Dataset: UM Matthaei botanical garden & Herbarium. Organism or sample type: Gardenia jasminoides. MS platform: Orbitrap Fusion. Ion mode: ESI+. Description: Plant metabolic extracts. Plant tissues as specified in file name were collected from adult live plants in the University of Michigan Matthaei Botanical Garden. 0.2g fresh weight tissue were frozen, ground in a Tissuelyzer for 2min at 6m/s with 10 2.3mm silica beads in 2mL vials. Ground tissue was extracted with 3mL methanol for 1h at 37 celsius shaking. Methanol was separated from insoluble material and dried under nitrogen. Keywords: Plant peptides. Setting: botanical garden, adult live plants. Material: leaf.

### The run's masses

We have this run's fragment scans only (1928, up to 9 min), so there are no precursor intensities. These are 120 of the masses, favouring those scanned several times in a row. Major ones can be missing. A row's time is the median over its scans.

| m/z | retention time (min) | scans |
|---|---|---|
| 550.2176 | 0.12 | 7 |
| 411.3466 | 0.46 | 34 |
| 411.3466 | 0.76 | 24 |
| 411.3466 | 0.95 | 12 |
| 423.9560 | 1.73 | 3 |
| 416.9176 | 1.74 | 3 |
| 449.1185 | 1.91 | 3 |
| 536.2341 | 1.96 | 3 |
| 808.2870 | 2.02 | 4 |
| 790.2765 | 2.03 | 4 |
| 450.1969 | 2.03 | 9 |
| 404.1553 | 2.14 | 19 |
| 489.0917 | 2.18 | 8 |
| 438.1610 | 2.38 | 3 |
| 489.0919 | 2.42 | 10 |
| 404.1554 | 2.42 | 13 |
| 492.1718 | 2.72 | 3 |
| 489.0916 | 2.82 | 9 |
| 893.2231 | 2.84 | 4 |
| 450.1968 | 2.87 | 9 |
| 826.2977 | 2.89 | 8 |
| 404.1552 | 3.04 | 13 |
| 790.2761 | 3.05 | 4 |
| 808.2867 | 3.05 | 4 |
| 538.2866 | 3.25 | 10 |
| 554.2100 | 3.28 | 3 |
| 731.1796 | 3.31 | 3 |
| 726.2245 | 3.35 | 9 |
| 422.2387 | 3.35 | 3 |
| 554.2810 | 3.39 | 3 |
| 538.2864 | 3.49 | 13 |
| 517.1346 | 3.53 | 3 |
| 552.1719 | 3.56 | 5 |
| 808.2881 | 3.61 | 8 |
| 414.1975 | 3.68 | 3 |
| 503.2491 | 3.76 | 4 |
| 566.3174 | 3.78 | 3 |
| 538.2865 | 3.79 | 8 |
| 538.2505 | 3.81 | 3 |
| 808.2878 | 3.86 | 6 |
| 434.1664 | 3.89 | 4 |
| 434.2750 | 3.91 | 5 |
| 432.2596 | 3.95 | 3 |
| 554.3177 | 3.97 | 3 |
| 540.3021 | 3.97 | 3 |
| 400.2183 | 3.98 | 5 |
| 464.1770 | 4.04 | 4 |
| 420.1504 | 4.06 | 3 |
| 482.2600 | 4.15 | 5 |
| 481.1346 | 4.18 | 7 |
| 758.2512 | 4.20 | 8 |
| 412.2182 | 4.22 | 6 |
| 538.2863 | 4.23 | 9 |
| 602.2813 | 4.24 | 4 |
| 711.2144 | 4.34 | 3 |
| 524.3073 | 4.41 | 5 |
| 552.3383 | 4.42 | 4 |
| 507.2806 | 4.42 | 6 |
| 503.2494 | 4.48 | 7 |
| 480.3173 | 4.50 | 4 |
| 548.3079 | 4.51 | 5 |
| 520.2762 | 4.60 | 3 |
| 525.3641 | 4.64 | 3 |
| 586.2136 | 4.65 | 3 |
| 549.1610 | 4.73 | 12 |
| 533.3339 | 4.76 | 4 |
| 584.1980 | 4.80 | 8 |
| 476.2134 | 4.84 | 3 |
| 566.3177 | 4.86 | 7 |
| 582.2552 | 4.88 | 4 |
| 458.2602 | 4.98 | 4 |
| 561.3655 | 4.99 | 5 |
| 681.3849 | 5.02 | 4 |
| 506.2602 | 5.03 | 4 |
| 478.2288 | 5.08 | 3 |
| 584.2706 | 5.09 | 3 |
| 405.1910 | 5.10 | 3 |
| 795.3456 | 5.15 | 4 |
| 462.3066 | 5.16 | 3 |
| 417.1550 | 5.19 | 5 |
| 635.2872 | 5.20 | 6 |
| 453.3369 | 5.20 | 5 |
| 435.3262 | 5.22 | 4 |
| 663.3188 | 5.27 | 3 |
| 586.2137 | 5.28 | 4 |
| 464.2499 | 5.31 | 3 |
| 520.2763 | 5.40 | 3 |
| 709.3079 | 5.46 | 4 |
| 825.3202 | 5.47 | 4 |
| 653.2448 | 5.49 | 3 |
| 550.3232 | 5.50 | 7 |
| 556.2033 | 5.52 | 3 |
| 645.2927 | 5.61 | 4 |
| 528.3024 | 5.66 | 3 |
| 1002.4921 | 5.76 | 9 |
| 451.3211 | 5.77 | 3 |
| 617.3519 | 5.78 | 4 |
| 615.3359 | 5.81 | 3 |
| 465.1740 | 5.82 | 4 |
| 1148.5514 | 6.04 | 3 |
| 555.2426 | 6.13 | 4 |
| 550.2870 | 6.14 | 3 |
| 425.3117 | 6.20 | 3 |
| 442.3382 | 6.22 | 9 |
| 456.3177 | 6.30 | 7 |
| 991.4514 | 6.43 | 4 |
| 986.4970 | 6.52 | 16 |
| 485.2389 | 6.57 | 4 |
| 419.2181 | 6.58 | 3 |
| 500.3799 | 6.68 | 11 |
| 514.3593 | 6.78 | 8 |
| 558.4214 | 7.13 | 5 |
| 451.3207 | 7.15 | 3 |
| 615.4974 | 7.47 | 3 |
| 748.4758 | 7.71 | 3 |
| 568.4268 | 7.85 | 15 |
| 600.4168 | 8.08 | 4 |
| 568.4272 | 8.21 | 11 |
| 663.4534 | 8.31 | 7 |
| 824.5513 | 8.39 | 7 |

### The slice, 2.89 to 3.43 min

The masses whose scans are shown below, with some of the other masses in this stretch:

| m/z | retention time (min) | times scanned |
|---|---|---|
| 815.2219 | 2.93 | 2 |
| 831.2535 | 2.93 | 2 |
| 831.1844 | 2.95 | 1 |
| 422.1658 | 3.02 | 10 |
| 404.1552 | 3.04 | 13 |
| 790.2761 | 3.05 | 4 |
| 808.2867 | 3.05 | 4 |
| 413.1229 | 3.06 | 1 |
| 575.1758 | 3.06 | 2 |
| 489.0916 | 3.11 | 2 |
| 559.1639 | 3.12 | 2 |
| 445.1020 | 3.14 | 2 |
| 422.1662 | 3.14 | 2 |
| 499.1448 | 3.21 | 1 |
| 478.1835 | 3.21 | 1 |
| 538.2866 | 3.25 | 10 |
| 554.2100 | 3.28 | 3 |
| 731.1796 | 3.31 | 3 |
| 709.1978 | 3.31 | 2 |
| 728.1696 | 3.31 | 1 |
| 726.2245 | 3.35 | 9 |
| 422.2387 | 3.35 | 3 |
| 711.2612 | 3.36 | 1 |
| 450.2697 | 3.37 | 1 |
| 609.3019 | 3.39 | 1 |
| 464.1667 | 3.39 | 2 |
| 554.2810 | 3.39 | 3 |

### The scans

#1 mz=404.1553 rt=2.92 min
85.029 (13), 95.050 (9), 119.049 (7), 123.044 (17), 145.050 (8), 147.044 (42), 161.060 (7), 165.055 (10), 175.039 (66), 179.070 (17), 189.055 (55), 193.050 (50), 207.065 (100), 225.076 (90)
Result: Likely formula C17H22O10 ([M+NH4]+, ion C17H26NO10+). (p = 0.99).
Possible structures for C17H22O10 [M+NH4]+ (probability):
- COC(=O)C1=COC(OC2OC(CO)C(O)C(O)C2O)C2C(C=O)=CCC12: 21%
- COC(=O)C1=COC(OC2OC(CO)C(O)C(O)C2O)C2C1C=CC21CO1 (in silico): 13%
- other: 66%
Peak formulas, by exact mass:
- 85.029: C4H5O2+
- 95.050: C6H7O+
- 119.049: C8H7O+
- 123.044: C7H7O2+
- 145.050: C6H9O4+
- 147.044: C9H7O2+
- 161.060: C10H9O2+
- 165.055: C9H9O3+
- 175.039: C10H7O3+
- 179.070: C10H11O3+
- 189.055: C11H9O3+
- 193.050: C10H9O4+
- 207.065: C11H11O4+
- 225.076: C11H13O5+

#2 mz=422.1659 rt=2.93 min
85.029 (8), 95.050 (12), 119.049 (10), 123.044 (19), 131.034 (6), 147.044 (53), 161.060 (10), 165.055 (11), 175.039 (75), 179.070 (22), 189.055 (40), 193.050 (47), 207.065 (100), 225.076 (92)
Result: [M+NH4]+, C17H24O11, COC(=O)C1=COC(OC2OC(CO)C(O)C(O)C2O)C2C1C=CC2(O)CO, gardenoside [level 2] Could also be Feretoside (COC(=O)C1=COC(OC2OC(CO)C(O)C(O)C2O)C2C(CO)=CC(O)C12).
Peak formulas, by exact mass:
- 85.029: C4H5O2+
- 95.050: C6H7O+
- 123.044: C7H7O2+
- 131.034: C5H7O4+
- 147.044: C9H7O2+
- 161.060: C10H9O2+
- 165.055: C9H9O3+
- 175.039: C10H7O3+
- 179.070: C10H11O3+
- 189.055: C11H9O3+
- 193.050: C10H9O4+
- 207.065: C11H11O4+
- 225.076: C11H13O5+

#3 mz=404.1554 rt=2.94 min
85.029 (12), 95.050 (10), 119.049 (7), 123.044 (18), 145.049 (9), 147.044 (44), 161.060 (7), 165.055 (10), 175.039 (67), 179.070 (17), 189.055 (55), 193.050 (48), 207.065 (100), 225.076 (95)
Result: Likely formula C17H22O10 ([M+NH4]+, ion C17H26NO10+). (p = 0.99).
Possible structures for C17H22O10 [M+NH4]+ (probability):
- COC(=O)C1=COC(OC2OC(CO)C(O)C(O)C2O)C2C(C=O)=CCC12: 21%
- COC(=O)C1=COC(OC2OC(CO)C(O)C(O)C2O)C2C1C=CC21CO1 (in silico): 13%
- other: 66%
Peak formulas, by exact mass:
- 85.029: C4H5O2+
- 95.050: C6H7O+
- 119.049: C8H7O+
- 123.044: C7H7O2+
- 145.049: C6H9O4+
- 147.044: C9H7O2+
- 161.060: C10H9O2+
- 165.055: C9H9O3+
- 175.039: C10H7O3+
- 179.070: C10H11O3+
- 189.055: C11H9O3+
- 193.050: C10H9O4+
- 207.065: C11H11O4+
- 225.076: C11H13O5+

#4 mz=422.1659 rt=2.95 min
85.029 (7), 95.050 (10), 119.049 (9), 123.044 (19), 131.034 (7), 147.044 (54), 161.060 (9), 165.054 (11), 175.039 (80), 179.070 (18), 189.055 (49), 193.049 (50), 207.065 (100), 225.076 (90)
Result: Level 2: gardenoside | C17H24O11 | [M+NH4]+ | COC(=O)C1=COC(OC2OC(CO)C(O)C(O)C2O)C2C1C=CC2(O)CO The spectrum does not separate it from Feretoside (COC(=O)C1=COC(OC2OC(CO)C(O)C(O)C2O)C2C(CO)=CC(O)C12).
Peak formulas, by exact mass:
- 85.029: C4H5O2+
- 95.050: C6H7O+
- 123.044: C7H7O2+
- 131.034: C5H7O4+
- 147.044: C9H7O2+
- 161.060: C10H9O2+
- 165.054: C9H9O3+
- 175.039: C10H7O3+
- 179.070: C10H11O3+
- 189.055: C11H9O3+
- 193.049: C10H9O4+
- 207.065: C11H11O4+
- 225.076: C11H13O5+

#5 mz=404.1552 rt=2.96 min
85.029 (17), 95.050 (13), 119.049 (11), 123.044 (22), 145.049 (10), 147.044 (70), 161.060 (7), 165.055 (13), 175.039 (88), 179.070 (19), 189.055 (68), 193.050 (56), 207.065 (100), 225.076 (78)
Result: Likely formula C17H22O10 ([M+NH4]+, ion C17H26NO10+). (p = 0.99).
Possible structures for C17H22O10 [M+NH4]+ (probability):
- COC(=O)C1=COC(OC2OC(CO)C(O)C(O)C2O)C2C(C=O)=CCC12: 21%
- COC(=O)C1=COC(OC2OC(CO)C(O)C(O)C2O)C2C1C=CC21CO1 (in silico): 13%
- other: 66%
Peak formulas, by exact mass:
- 85.029: C4H5O2+
- 95.050: C6H7O+
- 119.049: C8H7O+
- 123.044: C7H7O2+
- 145.049: C6H9O4+
- 147.044: C9H7O2+
- 161.060: C10H9O2+
- 165.055: C9H9O3+
- 175.039: C10H7O3+
- 179.070: C10H11O3+
- 189.055: C11H9O3+
- 193.050: C10H9O4+
- 207.065: C11H11O4+
- 225.076: C11H13O5+

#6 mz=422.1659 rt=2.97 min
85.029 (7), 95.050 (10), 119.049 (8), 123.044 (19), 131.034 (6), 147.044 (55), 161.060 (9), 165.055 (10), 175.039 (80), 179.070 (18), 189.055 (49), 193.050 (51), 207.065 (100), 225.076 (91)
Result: C17H24O11, seen as [M+NH4]+. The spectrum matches gardenoside, C(O)C1(O)C=CC2C(C(=O)OC)=COC(OC3OC(CO)C(O)C(O)C3O)C21 (MSI level 2). The isomer Feretoside (COC(=O)C1=COC(OC2OC(CO)C(O)C(O)C2O)C2C(CO)=CC(O)C12) fits about as well.
Peak formulas, by exact mass:
- 85.029: C4H5O2+
- 95.050: C6H7O+
- 123.044: C7H7O2+
- 131.034: C5H7O4+
- 147.044: C9H7O2+
- 161.060: C10H9O2+
- 165.055: C9H9O3+
- 175.039: C10H7O3+
- 179.070: C10H11O3+
- 189.055: C11H9O3+
- 193.050: C10H9O4+
- 207.065: C11H11O4+
- 225.076: C11H13O5+

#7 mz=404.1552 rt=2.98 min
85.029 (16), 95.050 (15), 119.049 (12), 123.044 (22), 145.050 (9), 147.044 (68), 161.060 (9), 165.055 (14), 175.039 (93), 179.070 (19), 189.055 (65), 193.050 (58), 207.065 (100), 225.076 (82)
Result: Likely formula C17H22O10 ([M+NH4]+, ion C17H26NO10+). (p = 0.99). Class: Prenol lipids.
Possible structures for C17H22O10 [M+NH4]+ (probability):
- COC(=O)C1=COC(OC2OC(CO)C(O)C(O)C2O)C2C(C=O)=CCC12: 21%
- COC(=O)C1=COC(OC2OC(CO)C(O)C(O)C2O)C2C1C=CC21CO1 (in silico): 13%
- other: 66%
Peak formulas, by exact mass:
- 85.029: C4H5O2+
- 95.050: C6H7O+
- 119.049: C8H7O+
- 123.044: C7H7O2+
- 145.050: C6H9O4+
- 147.044: C9H7O2+
- 161.060: C10H9O2+
- 165.055: C9H9O3+
- 175.039: C10H7O3+
- 179.070: C10H11O3+
- 189.055: C11H9O3+
- 193.050: C10H9O4+
- 207.065: C11H11O4+
- 225.076: C11H13O5+

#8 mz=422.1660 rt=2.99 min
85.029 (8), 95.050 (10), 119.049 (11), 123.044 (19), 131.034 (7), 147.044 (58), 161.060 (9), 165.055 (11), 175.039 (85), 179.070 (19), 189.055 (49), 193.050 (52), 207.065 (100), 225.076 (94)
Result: [M+NH4]+ of gardenoside (C17H24O11); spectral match. COC(=O)C1=COC(OC2OC(CO)C(O)C(O)C2O)C2C1C=CC2(O)CO Could also be Feretoside (COC(=O)C1=COC(OC2OC(CO)C(O)C(O)C2O)C2C(CO)=CC(O)C12).
Peak formulas, by exact mass:
- 85.029: C4H5O2+
- 95.050: C6H7O+
- 123.044: C7H7O2+
- 131.034: C5H7O4+
- 147.044: C9H7O2+
- 161.060: C10H9O2+
- 165.055: C9H9O3+
- 175.039: C10H7O3+
- 179.070: C10H11O3+
- 189.055: C11H9O3+
- 193.050: C10H9O4+
- 207.065: C11H11O4+
- 225.076: C11H13O5+

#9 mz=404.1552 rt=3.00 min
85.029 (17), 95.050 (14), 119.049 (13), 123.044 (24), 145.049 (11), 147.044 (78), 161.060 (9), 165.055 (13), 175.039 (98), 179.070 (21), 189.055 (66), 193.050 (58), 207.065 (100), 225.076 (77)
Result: Likely formula C17H22O10 ([M+NH4]+, ion C17H26NO10+). (p = 0.99).
Possible structures for C17H22O10 [M+NH4]+ (probability):
- COC(=O)C1=COC(OC2OC(CO)C(O)C(O)C2O)C2C(C=O)=CCC12: 21%
- COC(=O)C1=COC(OC2OC(CO)C(O)C(O)C2O)C2C1C=CC21CO1 (in silico): 13%
- other: 66%
Peak formulas, by exact mass:
- 85.029: C4H5O2+
- 95.050: C6H7O+
- 119.049: C8H7O+
- 123.044: C7H7O2+
- 145.049: C6H9O4+
- 147.044: C9H7O2+
- 161.060: C10H9O2+
- 165.055: C9H9O3+
- 175.039: C10H7O3+
- 179.070: C10H11O3+
- 189.055: C11H9O3+
- 193.050: C10H9O4+
- 207.065: C11H11O4+
- 225.076: C11H13O5+

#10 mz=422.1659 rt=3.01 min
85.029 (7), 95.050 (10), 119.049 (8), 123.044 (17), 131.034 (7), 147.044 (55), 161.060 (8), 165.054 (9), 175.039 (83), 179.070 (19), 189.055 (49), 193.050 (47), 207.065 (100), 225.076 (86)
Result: C17H24O11, seen as [M+NH4]+. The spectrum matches gardenoside, COC(=O)C1=COC(OC2OC(CO)C(O)C(O)C2O)C2C1C=CC2(O)CO (MSI level 2). The isomer Feretoside (COC(=O)C1=COC(OC2OC(CO)C(O)C(O)C2O)C2C(CO)=CC(O)C12) fits about as well.
Peak formulas, by exact mass:
- 85.029: C4H5O2+
- 95.050: C6H7O+
- 123.044: C7H7O2+
- 131.034: C5H7O4+
- 147.044: C9H7O2+
- 161.060: C10H9O2+
- 165.054: C9H9O3+
- 175.039: C10H7O3+
- 179.070: C10H11O3+
- 189.055: C11H9O3+
- 193.050: C10H9O4+
- 207.065: C11H11O4+
- 225.076: C11H13O5+

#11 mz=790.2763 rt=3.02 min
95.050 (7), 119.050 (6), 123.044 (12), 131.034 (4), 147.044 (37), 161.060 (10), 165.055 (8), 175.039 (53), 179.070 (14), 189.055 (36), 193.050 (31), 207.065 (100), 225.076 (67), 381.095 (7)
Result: Appears at about the same time as scan 1, and together they fit one molecule, C17H22O10, as [M+NH4]+ there and [2M+NH4]+ here. That would make the ion C34H48NO20+.
Peak formulas, by exact mass:
- 95.050: C6H7O+
- 119.050: C8H7O+
- 123.044: C7H7O2+
- 147.044: C9H7O2+
- 161.060: C10H9O2+
- 165.055: C9H9O3+
- 175.039: C10H7O3+
- 179.070: C10H11O3+
- 189.055: C11H9O3+
- 193.050: C10H9O4+
- 207.065: C11H11O4+
- 225.076: C11H13O5+

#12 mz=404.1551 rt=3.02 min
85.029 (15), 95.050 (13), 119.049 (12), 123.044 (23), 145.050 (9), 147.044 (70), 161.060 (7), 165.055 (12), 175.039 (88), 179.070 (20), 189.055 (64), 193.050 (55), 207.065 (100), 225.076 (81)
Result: Likely formula C17H22O10 ([M+NH4]+, ion C17H26NO10+). (p = 0.99). Class: Prenol lipids.
Possible structures for C17H22O10 [M+NH4]+ (probability):
- COC(=O)C1=COC(OC2OC(CO)C(O)C(O)C2O)C2C(C=O)=CCC12: 21%
- COC(=O)C1=COC(OC2OC(CO)C(O)C(O)C2O)C2C1C=CC21CO1 (in silico): 13%
- other: 66%
Peak formulas, by exact mass:
- 85.029: C4H5O2+
- 95.050: C6H7O+
- 119.049: C8H7O+
- 123.044: C7H7O2+
- 145.050: C6H9O4+
- 147.044: C9H7O2+
- 161.060: C10H9O2+
- 165.055: C9H9O3+
- 175.039: C10H7O3+
- 179.070: C10H11O3+
- 189.055: C11H9O3+
- 193.050: C10H9O4+
- 207.065: C11H11O4+
- 225.076: C11H13O5+

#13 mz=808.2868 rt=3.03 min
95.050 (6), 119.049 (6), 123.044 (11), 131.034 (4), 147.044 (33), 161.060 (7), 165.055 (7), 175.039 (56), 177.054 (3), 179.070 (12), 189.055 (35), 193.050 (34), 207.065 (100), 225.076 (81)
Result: Likely formula C34H46O21 ([M+NH4]+, ion C34H50NO21+). (p = 0.99).
Possible structures for C34H46O21 [M+NH4]+ (probability):
- COC(=O)C1=COC(OC2OC(COC3C=C(CO)C4C(OC5OC(CO)C(O)C(O)C5O)OC=C(C(=O)OC)C34)C(O)C(O)C2O)C2C1C=CC2(O)CO: 14%
- other: 86%
Peak formulas, by exact mass:
- 95.050: C6H7O+
- 119.049: C8H7O+
- 123.044: C7H7O2+
- 131.034: C5H7O4+
- 147.044: C9H7O2+
- 161.060: C10H9O2+
- 165.055: C9H9O3+
- 175.039: C10H7O3+
- 179.070: C10H11O3+
- 189.055: C11H9O3+
- 193.050: C10H9O4+
- 207.065: C11H11O4+
- 225.076: C11H13O5+

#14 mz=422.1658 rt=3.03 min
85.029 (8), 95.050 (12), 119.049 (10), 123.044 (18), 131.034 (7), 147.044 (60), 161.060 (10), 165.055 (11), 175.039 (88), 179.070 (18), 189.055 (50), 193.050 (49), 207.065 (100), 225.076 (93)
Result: [M+NH4]+ of gardenoside (C17H24O11); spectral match. COC(=O)C1=COC(OC2OC(CO)C(O)C(O)C2O)C2C1C=CC2(O)CO Ambiguous: Feretoside (COC(=O)C1=COC(OC2OC(CO)C(O)C(O)C2O)C2C(CO)=CC(O)C12) fits too.
Peak formulas, by exact mass:
- 85.029: C4H5O2+
- 95.050: C6H7O+
- 123.044: C7H7O2+
- 131.034: C5H7O4+
- 147.044: C9H7O2+
- 161.060: C10H9O2+
- 165.055: C9H9O3+
- 175.039: C10H7O3+
- 179.070: C10H11O3+
- 189.055: C11H9O3+
- 193.050: C10H9O4+
- 207.065: C11H11O4+
- 225.076: C11H13O5+

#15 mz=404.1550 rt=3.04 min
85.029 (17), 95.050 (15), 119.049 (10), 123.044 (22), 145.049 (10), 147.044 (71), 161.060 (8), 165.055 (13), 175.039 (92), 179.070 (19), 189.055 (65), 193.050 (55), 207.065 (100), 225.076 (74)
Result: Likely formula C17H22O10 ([M+NH4]+, ion C17H26NO10+). (p = 0.99).
Possible structures for C17H22O10 [M+NH4]+ (probability):
- COC(=O)C1=COC(OC2OC(CO)C(O)C(O)C2O)C2C(C=O)=CCC12: 21%
- COC(=O)C1=COC(OC2OC(CO)C(O)C(O)C2O)C2C1C=CC21CO1 (in silico): 13%
- other: 66%
Peak formulas, by exact mass:
- 85.029: C4H5O2+
- 95.050: C6H7O+
- 119.049: C8H7O+
- 123.044: C7H7O2+
- 145.049: C6H9O4+
- 147.044: C9H7O2+
- 161.060: C10H9O2+
- 165.055: C9H9O3+
- 175.039: C10H7O3+
- 179.070: C10H11O3+
- 189.055: C11H9O3+
- 193.050: C10H9O4+
- 207.065: C11H11O4+
- 225.076: C11H13O5+

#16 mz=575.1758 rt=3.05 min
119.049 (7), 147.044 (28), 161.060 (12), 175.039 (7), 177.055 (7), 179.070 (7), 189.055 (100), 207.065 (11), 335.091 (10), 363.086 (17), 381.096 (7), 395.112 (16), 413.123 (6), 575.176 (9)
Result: The ion is C28H31O13+. (p = 0.99).
Peak formulas, by exact mass:
- 119.049: C8H7O+
- 147.044: C9H7O2+
- 161.060: C10H9O2+
- 175.039: C10H7O3+
- 177.055: C10H9O3+
- 179.070: C10H11O3+
- 189.055: C11H9O3+
- 207.065: C11H11O4+
- 335.091: C20H15O5+
- 363.086: C21H15O6+
- 381.096: C21H17O7+
- 395.112: C22H19O7+
- 413.123: C22H21O8+
- 575.176: C28H31O13+ (precursor)

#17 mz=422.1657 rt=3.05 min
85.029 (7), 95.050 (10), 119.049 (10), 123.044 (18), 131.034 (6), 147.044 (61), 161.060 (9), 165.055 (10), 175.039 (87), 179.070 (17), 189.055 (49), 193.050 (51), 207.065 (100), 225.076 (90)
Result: [M+NH4]+, C17H24O11, COC(=O)C1=COC(OC2OC(CO)C(O)C(O)C2O)C2C1C=CC2(O)CO, gardenoside [level 2] Could also be Feretoside (COC(=O)C1=COC(OC2OC(CO)C(O)C(O)C2O)C2C(CO)=CC(O)C12).
Peak formulas, by exact mass:
- 85.029: C4H5O2+
- 95.050: C6H7O+
- 123.044: C7H7O2+
- 131.034: C5H7O4+
- 147.044: C9H7O2+
- 161.060: C10H9O2+
- 165.055: C9H9O3+
- 175.039: C10H7O3+
- 179.070: C10H11O3+
- 189.055: C11H9O3+
- 193.050: C10H9O4+
- 207.065: C11H11O4+
- 225.076: C11H13O5+

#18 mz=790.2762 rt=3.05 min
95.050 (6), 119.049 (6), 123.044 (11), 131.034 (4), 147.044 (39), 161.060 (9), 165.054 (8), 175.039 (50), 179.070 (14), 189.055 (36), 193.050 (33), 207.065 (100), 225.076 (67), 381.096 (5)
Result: Elutes with scan 1, and the two masses fit one molecule, C17H22O10, as [M+NH4]+ there and [2M+NH4]+ here. So this ion is probably C34H48NO20+.
Peak formulas, by exact mass:
- 95.050: C6H7O+
- 119.049: C8H7O+
- 123.044: C7H7O2+
- 131.034: C5H7O4+
- 147.044: C9H7O2+
- 161.060: C10H9O2+
- 165.054: C9H9O3+
- 175.039: C10H7O3+
- 179.070: C10H11O3+
- 189.055: C11H9O3+
- 193.050: C10H9O4+
- 207.065: C11H11O4+
- 225.076: C11H13O5+
- 381.096: C21H17O7+

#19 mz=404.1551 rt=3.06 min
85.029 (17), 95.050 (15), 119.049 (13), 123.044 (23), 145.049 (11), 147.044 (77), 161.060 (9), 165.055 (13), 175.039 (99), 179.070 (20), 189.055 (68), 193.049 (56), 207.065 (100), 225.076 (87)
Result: Likely formula C17H22O10 ([M+NH4]+, ion C17H26NO10+). (p = 0.99).
Possible structures for C17H22O10 [M+NH4]+ (probability):
- COC(=O)C1=COC(OC2OC(CO)C(O)C(O)C2O)C2C(C=O)=CCC12: 21%
- COC(=O)C1=COC(OC2OC(CO)C(O)C(O)C2O)C2C1C=CC21CO1 (in silico): 13%
- other: 66%
Peak formulas, by exact mass:
- 85.029: C4H5O2+
- 95.050: C6H7O+
- 119.049: C8H7O+
- 123.044: C7H7O2+
- 145.049: C6H9O4+
- 147.044: C9H7O2+
- 161.060: C10H9O2+
- 165.055: C9H9O3+
- 175.039: C10H7O3+
- 179.070: C10H11O3+
- 189.055: C11H9O3+
- 193.049: C10H9O4+
- 207.065: C11H11O4+
- 225.076: C11H13O5+

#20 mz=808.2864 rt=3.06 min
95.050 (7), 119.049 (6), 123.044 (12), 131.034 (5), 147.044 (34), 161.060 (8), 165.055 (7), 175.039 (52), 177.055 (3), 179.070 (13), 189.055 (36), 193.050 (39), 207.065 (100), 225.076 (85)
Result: Likely formula C34H46O21 ([M+NH4]+, ion C34H50NO21+). (p = 0.99).
Possible structures for C34H46O21 [M+NH4]+ (probability):
- COC(=O)C1=COC(OC2OC(COC3C=C(CO)C4C(OC5OC(CO)C(O)C(O)C5O)OC=C(C(=O)OC)C34)C(O)C(O)C2O)C2C1C=CC2(O)CO: 14%
- other: 86%
Peak formulas, by exact mass:
- 95.050: C6H7O+
- 119.049: C8H7O+
- 123.044: C7H7O2+
- 131.034: C5H7O4+
- 147.044: C9H7O2+
- 161.060: C10H9O2+
- 165.055: C9H9O3+
- 175.039: C10H7O3+
- 179.070: C10H11O3+
- 189.055: C11H9O3+
- 193.050: C10H9O4+
- 207.065: C11H11O4+
- 225.076: C11H13O5+

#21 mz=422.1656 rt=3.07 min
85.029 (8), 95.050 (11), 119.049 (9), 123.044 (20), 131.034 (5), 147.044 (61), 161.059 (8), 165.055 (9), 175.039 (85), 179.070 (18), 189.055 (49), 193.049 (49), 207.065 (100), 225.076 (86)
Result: Level 2: gardenoside | C17H24O11 | [M+NH4]+ | COC(=O)C1=COC(OC2OC(CO)C(O)C(O)C2O)C2C1C=CC2(O)CO Ambiguous: Feretoside (COC(=O)C1=COC(OC2OC(CO)C(O)C(O)C2O)C2C(CO)=CC(O)C12) fits too.
Peak formulas, by exact mass:
- 85.029: C4H5O2+
- 95.050: C6H7O+
- 123.044: C7H7O2+
- 131.034: C5H7O4+
- 147.044: C9H7O2+
- 161.059: C10H9O2+
- 165.055: C9H9O3+
- 175.039: C10H7O3+
- 179.070: C10H11O3+
- 189.055: C11H9O3+
- 193.049: C10H9O4+
- 207.065: C11H11O4+
- 225.076: C11H13O5+

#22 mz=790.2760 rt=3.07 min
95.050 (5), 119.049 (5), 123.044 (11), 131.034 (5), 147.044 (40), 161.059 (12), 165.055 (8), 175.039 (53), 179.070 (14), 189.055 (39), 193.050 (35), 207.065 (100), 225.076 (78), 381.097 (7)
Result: Appears at about the same time as scan 1, and the two masses fit one molecule, C17H22O10, as [M+NH4]+ there and [2M+NH4]+ here. So this ion is probably C34H48NO20+.
Peak formulas, by exact mass:
- 95.050: C6H7O+
- 119.049: C8H7O+
- 123.044: C7H7O2+
- 131.034: C5H7O4+
- 147.044: C9H7O2+
- 161.059: C10H9O2+
- 165.055: C9H9O3+
- 175.039: C10H7O3+
- 179.070: C10H11O3+
- 189.055: C11H9O3+
- 193.050: C10H9O4+
- 207.065: C11H11O4+
- 225.076: C11H13O5+
- 381.097: C21H17O7+

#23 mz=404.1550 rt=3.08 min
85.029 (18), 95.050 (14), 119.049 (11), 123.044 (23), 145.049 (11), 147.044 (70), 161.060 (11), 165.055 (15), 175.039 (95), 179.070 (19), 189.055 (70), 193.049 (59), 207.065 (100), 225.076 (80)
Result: Likely formula C17H22O10 ([M+NH4]+, ion C17H26NO10+). (p = 0.99). Class: Prenol lipids.
Possible structures for C17H22O10 [M+NH4]+ (probability):
- COC(=O)C1=COC(OC2OC(CO)C(O)C(O)C2O)C2C(C=O)=CCC12: 21%
- COC(=O)C1=COC(OC2OC(CO)C(O)C(O)C2O)C2C1C=CC21CO1 (in silico): 13%
- other: 66%
Peak formulas, by exact mass:
- 85.029: C4H5O2+
- 95.050: C6H7O+
- 119.049: C8H7O+
- 123.044: C7H7O2+
- 145.049: C6H9O4+
- 147.044: C9H7O2+
- 161.060: C10H9O2+
- 165.055: C9H9O3+
- 175.039: C10H7O3+
- 179.070: C10H11O3+
- 189.055: C11H9O3+
- 193.049: C10H9O4+
- 207.065: C11H11O4+
- 225.076: C11H13O5+

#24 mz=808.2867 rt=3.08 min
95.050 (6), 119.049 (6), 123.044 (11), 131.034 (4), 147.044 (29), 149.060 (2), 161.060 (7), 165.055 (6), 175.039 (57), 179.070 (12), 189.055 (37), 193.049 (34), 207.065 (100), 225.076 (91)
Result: Likely formula C34H46O21 ([M+NH4]+, ion C34H50NO21+). (p = 0.99). Class: Prenol lipids.
Possible structures for C34H46O21 [M+NH4]+ (probability):
- COC(=O)C1=COC(OC2OC(COC3C=C(CO)C4C(OC5OC(CO)C(O)C(O)C5O)OC=C(C(=O)OC)C34)C(O)C(O)C2O)C2C1C=CC2(O)CO: 14%
- other: 86%
Peak formulas, by exact mass:
- 95.050: C6H7O+
- 119.049: C8H7O+
- 123.044: C7H7O2+
- 147.044: C9H7O2+
- 161.060: C10H9O2+
- 165.055: C9H9O3+
- 175.039: C10H7O3+
- 179.070: C10H11O3+
- 189.055: C11H9O3+
- 193.049: C10H9O4+
- 207.065: C11H11O4+
- 225.076: C11H13O5+

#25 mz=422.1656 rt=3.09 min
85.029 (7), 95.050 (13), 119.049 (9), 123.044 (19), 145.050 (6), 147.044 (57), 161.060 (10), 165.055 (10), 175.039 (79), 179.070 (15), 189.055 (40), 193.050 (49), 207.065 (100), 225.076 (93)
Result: Putatively gardenoside (C17H24O11, [M+NH4]+): C(=O)(OC)C1=COC(OC2OC(CO)C(O)C(O)C2O)C2C1C=CC2(O)CO The spectrum does not separate it from Feretoside (COC(=O)C1=COC(OC2OC(CO)C(O)C(O)C2O)C2C(CO)=CC(O)C12).
Peak formulas, by exact mass:
- 85.029: C4H5O2+
- 95.050: C6H7O+
- 123.044: C7H7O2+
- 145.050: C6H9O4+
- 147.044: C9H7O2+
- 161.060: C10H9O2+
- 165.055: C9H9O3+
- 175.039: C10H7O3+
- 179.070: C10H11O3+
- 189.055: C11H9O3+
- 193.050: C10H9O4+
- 207.065: C11H11O4+
- 225.076: C11H13O5+

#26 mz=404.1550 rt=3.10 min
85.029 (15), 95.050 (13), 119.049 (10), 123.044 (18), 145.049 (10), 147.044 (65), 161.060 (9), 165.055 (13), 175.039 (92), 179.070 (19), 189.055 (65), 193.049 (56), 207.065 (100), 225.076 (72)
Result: Likely formula C17H22O10 ([M+NH4]+, ion C17H26NO10+). (p = 0.99).
Possible structures for C17H22O10 [M+NH4]+ (probability):
- COC(=O)C1=COC(OC2OC(CO)C(O)C(O)C2O)C2C(C=O)=CCC12: 21%
- COC(=O)C1=COC(OC2OC(CO)C(O)C(O)C2O)C2C1C=CC21CO1 (in silico): 13%
- other: 66%
Peak formulas, by exact mass:
- 85.029: C4H5O2+
- 95.050: C6H7O+
- 119.049: C8H7O+
- 123.044: C7H7O2+
- 145.049: C6H9O4+
- 147.044: C9H7O2+
- 161.060: C10H9O2+
- 165.055: C9H9O3+
- 175.039: C10H7O3+
- 179.070: C10H11O3+
- 189.055: C11H9O3+
- 193.049: C10H9O4+
- 207.065: C11H11O4+
- 225.076: C11H13O5+

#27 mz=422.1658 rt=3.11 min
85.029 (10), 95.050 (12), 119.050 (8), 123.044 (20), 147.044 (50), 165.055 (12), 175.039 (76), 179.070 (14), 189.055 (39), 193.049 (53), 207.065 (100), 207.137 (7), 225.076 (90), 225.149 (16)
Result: Level 2: gardenoside | C17H24O11 | [M+NH4]+ | COC(=O)C1=COC(OC2OC(CO)C(O)C(O)C2O)C2C1C=CC2(O)CO Alternative with the same formula: Feretoside (COC(=O)C1=COC(OC2OC(CO)C(O)C(O)C2O)C2C(CO)=CC(O)C12).
Peak formulas, by exact mass:
- 85.029: C4H5O2+
- 95.050: C6H7O+
- 123.044: C7H7O2+
- 147.044: C9H7O2+
- 165.055: C9H9O3+
- 175.039: C10H7O3+
- 179.070: C10H11O3+
- 189.055: C11H9O3+
- 193.049: C10H9O4+
- 207.065: C11H11O4+
- 225.076: C11H13O5+

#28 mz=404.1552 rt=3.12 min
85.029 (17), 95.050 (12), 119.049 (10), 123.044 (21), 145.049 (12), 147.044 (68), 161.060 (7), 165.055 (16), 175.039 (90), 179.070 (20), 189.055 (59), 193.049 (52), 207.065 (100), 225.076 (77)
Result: Likely formula C17H22O10 ([M+NH4]+, ion C17H26NO10+). (p = 0.99). Class: Prenol lipids.
Possible structures for C17H22O10 [M+NH4]+ (probability):
- COC(=O)C1=COC(OC2OC(CO)C(O)C(O)C2O)C2C(C=O)=CCC12: 21%
- COC(=O)C1=COC(OC2OC(CO)C(O)C(O)C2O)C2C1C=CC21CO1 (in silico): 13%
- other: 66%
Peak formulas, by exact mass:
- 85.029: C4H5O2+
- 95.050: C6H7O+
- 119.049: C8H7O+
- 123.044: C7H7O2+
- 145.049: C6H9O4+
- 147.044: C9H7O2+
- 161.060: C10H9O2+
- 165.055: C9H9O3+
- 175.039: C10H7O3+
- 179.070: C10H11O3+
- 189.055: C11H9O3+
- 193.049: C10H9O4+
- 207.065: C11H11O4+
- 225.076: C11H13O5+

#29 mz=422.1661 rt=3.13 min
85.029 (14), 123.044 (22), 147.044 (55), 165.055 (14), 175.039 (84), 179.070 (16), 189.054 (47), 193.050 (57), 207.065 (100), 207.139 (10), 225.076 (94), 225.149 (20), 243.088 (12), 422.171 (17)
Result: gardenoside, C17H24O11, [M+NH4]+, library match (level 2). SMILES COC(=O)C1=COC(OC2OC(CO)C(O)C(O)C2O)C2C1C=CC2(O)CO Ambiguous: Feretoside (COC(=O)C1=COC(OC2OC(CO)C(O)C(O)C2O)C2C(CO)=CC(O)C12) fits too.
Peak formulas, by exact mass:
- 85.029: C4H5O2+
- 123.044: C7H7O2+
- 147.044: C9H7O2+
- 165.055: C9H9O3+
- 175.039: C10H7O3+
- 179.070: C10H11O3+
- 189.054: C11H9O3+
- 193.050: C10H9O4+
- 207.065: C11H11O4+
- 225.076: C11H13O5+
- 422.171: C17H28NO11+ (precursor)

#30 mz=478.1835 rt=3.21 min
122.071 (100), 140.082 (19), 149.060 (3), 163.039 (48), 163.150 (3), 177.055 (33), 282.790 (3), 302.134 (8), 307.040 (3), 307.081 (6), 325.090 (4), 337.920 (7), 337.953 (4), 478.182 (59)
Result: Small ions: 140.082 C6H10N3O+, 122.071 C6H8N3+. No formula scored well. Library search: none.

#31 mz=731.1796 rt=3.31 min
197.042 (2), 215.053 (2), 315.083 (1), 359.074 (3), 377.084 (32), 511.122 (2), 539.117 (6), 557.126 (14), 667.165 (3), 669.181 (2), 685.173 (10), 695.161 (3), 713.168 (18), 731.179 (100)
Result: The ion is C32H36NaO18+. (p = 1.00).
Peak formulas, by exact mass:
- 197.042: C7H10NaO5+
- 215.053: C7H12NaO6+
- 359.074: C16H16NaO8+
- 377.084: C16H18NaO9+
- 557.126: C25H26NaO13+
- 667.165: C31H32NaO15+
- 669.181: C31H34NaO15+
- 685.173: C31H34NaO16+
- 713.168: C32H34NaO17+
- 731.179: C32H36NaO18+ (precursor)

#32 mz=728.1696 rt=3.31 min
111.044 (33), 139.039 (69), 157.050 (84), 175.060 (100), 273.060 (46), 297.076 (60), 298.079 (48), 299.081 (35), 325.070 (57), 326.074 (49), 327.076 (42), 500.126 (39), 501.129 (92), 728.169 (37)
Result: Small ions: 157.050 C7H9O4+, 139.039 C7H7O3+, 111.044 C6H7O2+. No formula scored well. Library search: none.

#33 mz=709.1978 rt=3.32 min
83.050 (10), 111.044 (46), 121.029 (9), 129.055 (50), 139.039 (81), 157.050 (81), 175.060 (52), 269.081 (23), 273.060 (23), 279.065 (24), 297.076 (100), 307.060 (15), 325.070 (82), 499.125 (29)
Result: [M+H]+ of C32H36O18; a weak lead is O=C(OC1CC(O)(C(=O)O)CC(O)C1O)C1C(C(=O)OC2CC(O)(C(=O)O)CC(O)C2O)C(c2ccc(O)c(O)c2)C1c1ccc(O)c(O)c1 or something close to it. (p = 0.50).
Possible structures for C32H36O18 [M+H]+ (probability):
- O=C(OC1CC(O)(C(=O)O)CC(O)C1O)C1C(C(=O)OC2CC(O)(C(=O)O)CC(O)C2O)C(c2ccc(O)c(O)c2)C1c1ccc(O)c(O)c1: 15%
- other: 85%
Peak formulas, by exact mass:
- 83.050: C5H7O+
- 111.044: C6H7O2+
- 121.029: C7H5O2+
- 129.055: C6H9O3+
- 139.039: C7H7O3+
- 157.050: C7H9O4+
- 175.060: C7H11O5+
- 269.081: C16H13O4+
- 273.060: C11H13O8+
- 279.065: C17H11O4+
- 297.076: C17H13O5+
- 307.060: C18H11O5+
- 325.070: C18H13O6+
- 499.125: C25H23O11+

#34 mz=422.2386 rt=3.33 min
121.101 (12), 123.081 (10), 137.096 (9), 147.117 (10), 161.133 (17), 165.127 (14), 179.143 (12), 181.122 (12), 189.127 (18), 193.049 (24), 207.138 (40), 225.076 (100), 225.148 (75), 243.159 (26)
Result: Likely formula C19H32O9 ([M+NH4]+, ion C19H36NO9+). (p = 0.94).
Peak formulas, by exact mass:
- 121.101: C9H13+
- 123.081: C8H11O+
- 137.096: C9H13O+
- 147.117: C11H15+
- 161.133: C12H17+
- 165.127: C11H17O+
- 179.143: C12H19O+
- 181.122: C11H17O2+
- 189.127: C13H17O+
- 193.049: C10H9O4+
- 207.138: C13H19O2+
- 225.076: C11H13O5+
- 225.148: C13H21O3+
- 243.159: C13H23O4+

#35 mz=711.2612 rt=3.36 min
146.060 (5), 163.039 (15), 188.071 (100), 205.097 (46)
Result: Candidate ion formulas, none certain: C32H43N2O16+ 0.66. Assuming C32H43N2O16+: assigned product ions: 205.097 C11H13N2O2+, 188.071 C11H10NO2+, 163.039 C9H7O3+, 146.060 C9H8NO+. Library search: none.

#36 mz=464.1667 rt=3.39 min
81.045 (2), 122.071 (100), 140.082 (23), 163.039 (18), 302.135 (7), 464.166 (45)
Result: Candidate ion formulas, none certain: C21H26N3O9+ 0.86. Top candidate: [M+H]+ of C21H25N3O9. Assuming C21H26N3O9+: assigned product ions: 302.135 C12H20N3O6+, 163.039 C9H7O3+, 140.082 C6H10N3O+, 122.071 C6H8N3+. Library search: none.

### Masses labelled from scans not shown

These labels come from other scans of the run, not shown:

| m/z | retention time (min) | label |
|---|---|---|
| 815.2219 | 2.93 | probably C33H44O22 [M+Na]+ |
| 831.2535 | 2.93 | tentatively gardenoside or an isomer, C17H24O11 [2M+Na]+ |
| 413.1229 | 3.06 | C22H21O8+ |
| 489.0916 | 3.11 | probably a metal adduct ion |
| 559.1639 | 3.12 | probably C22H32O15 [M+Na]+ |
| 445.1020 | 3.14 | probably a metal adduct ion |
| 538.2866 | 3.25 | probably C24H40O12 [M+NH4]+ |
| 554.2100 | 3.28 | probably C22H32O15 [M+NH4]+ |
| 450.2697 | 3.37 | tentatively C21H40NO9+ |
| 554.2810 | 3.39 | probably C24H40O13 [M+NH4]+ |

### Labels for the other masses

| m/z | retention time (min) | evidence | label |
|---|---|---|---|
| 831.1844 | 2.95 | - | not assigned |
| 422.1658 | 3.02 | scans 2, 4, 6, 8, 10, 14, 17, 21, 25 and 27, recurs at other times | putatively gardenoside or an isomer, C17H24O11 [M+NH4]+ (perhaps background, or a peak's tail) |
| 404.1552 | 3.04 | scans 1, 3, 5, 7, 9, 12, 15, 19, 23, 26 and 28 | probably C17H22O10 [M+NH4]+ |
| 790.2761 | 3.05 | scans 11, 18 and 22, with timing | probably [2M+NH4]+ of the molecule that gives 404.1552 (C17H22O10) |
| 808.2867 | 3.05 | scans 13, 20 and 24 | probably C34H46O21 [M+NH4]+ |
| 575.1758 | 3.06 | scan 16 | C28H31O13+ |
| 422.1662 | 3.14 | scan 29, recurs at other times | putatively gardenoside or an isomer, C17H24O11 [M+NH4]+ (perhaps background, or a peak's tail) |
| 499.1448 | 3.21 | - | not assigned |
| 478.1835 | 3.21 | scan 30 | not assigned |
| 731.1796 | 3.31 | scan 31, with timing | probably [M+Na]+ of the molecule that gives 709.1978 (C32H36O18) |
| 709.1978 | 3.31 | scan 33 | tentatively O=C(OC1CC(O)(C(=O)O)CC(O)C1O)C1C(C(=O)OC2CC(O)(C(=O)O)CC(O)C2O)C(c2ccc(O)c(O)c2)C1c1ccc(O)c(O)c1 or an isomer, C32H36O18 [M+H]+ |
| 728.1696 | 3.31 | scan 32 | not assigned |
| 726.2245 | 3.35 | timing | probably [M+NH4]+ of the molecule that gives 709.1978 (C32H36O18) |
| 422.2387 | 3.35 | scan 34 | probably C19H32O9 [M+NH4]+ |
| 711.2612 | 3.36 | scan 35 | not assigned |
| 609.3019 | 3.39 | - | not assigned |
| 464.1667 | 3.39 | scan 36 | not assigned |

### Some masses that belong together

- At 3.04 min, 2 masses probably come from one molecule, C17H22O10: 404.1552 [M+NH4]+ and 790.2761 [2M+NH4]+.
- At 3.31 min, 3 masses probably come from one molecule, tentatively O=C(OC1CC(O)(C(=O)O)CC(O)C1O)C1C(C(=O)OC2CC(O)(C(=O)O)CC(O)C2O)C(c2ccc(O)c(O)c2)C1c1ccc(O)c(O)c1 or an isomer (C32H36O18): 709.1978 [M+H]+, 731.1796 [M+Na]+ and 726.2245 [M+NH4]+.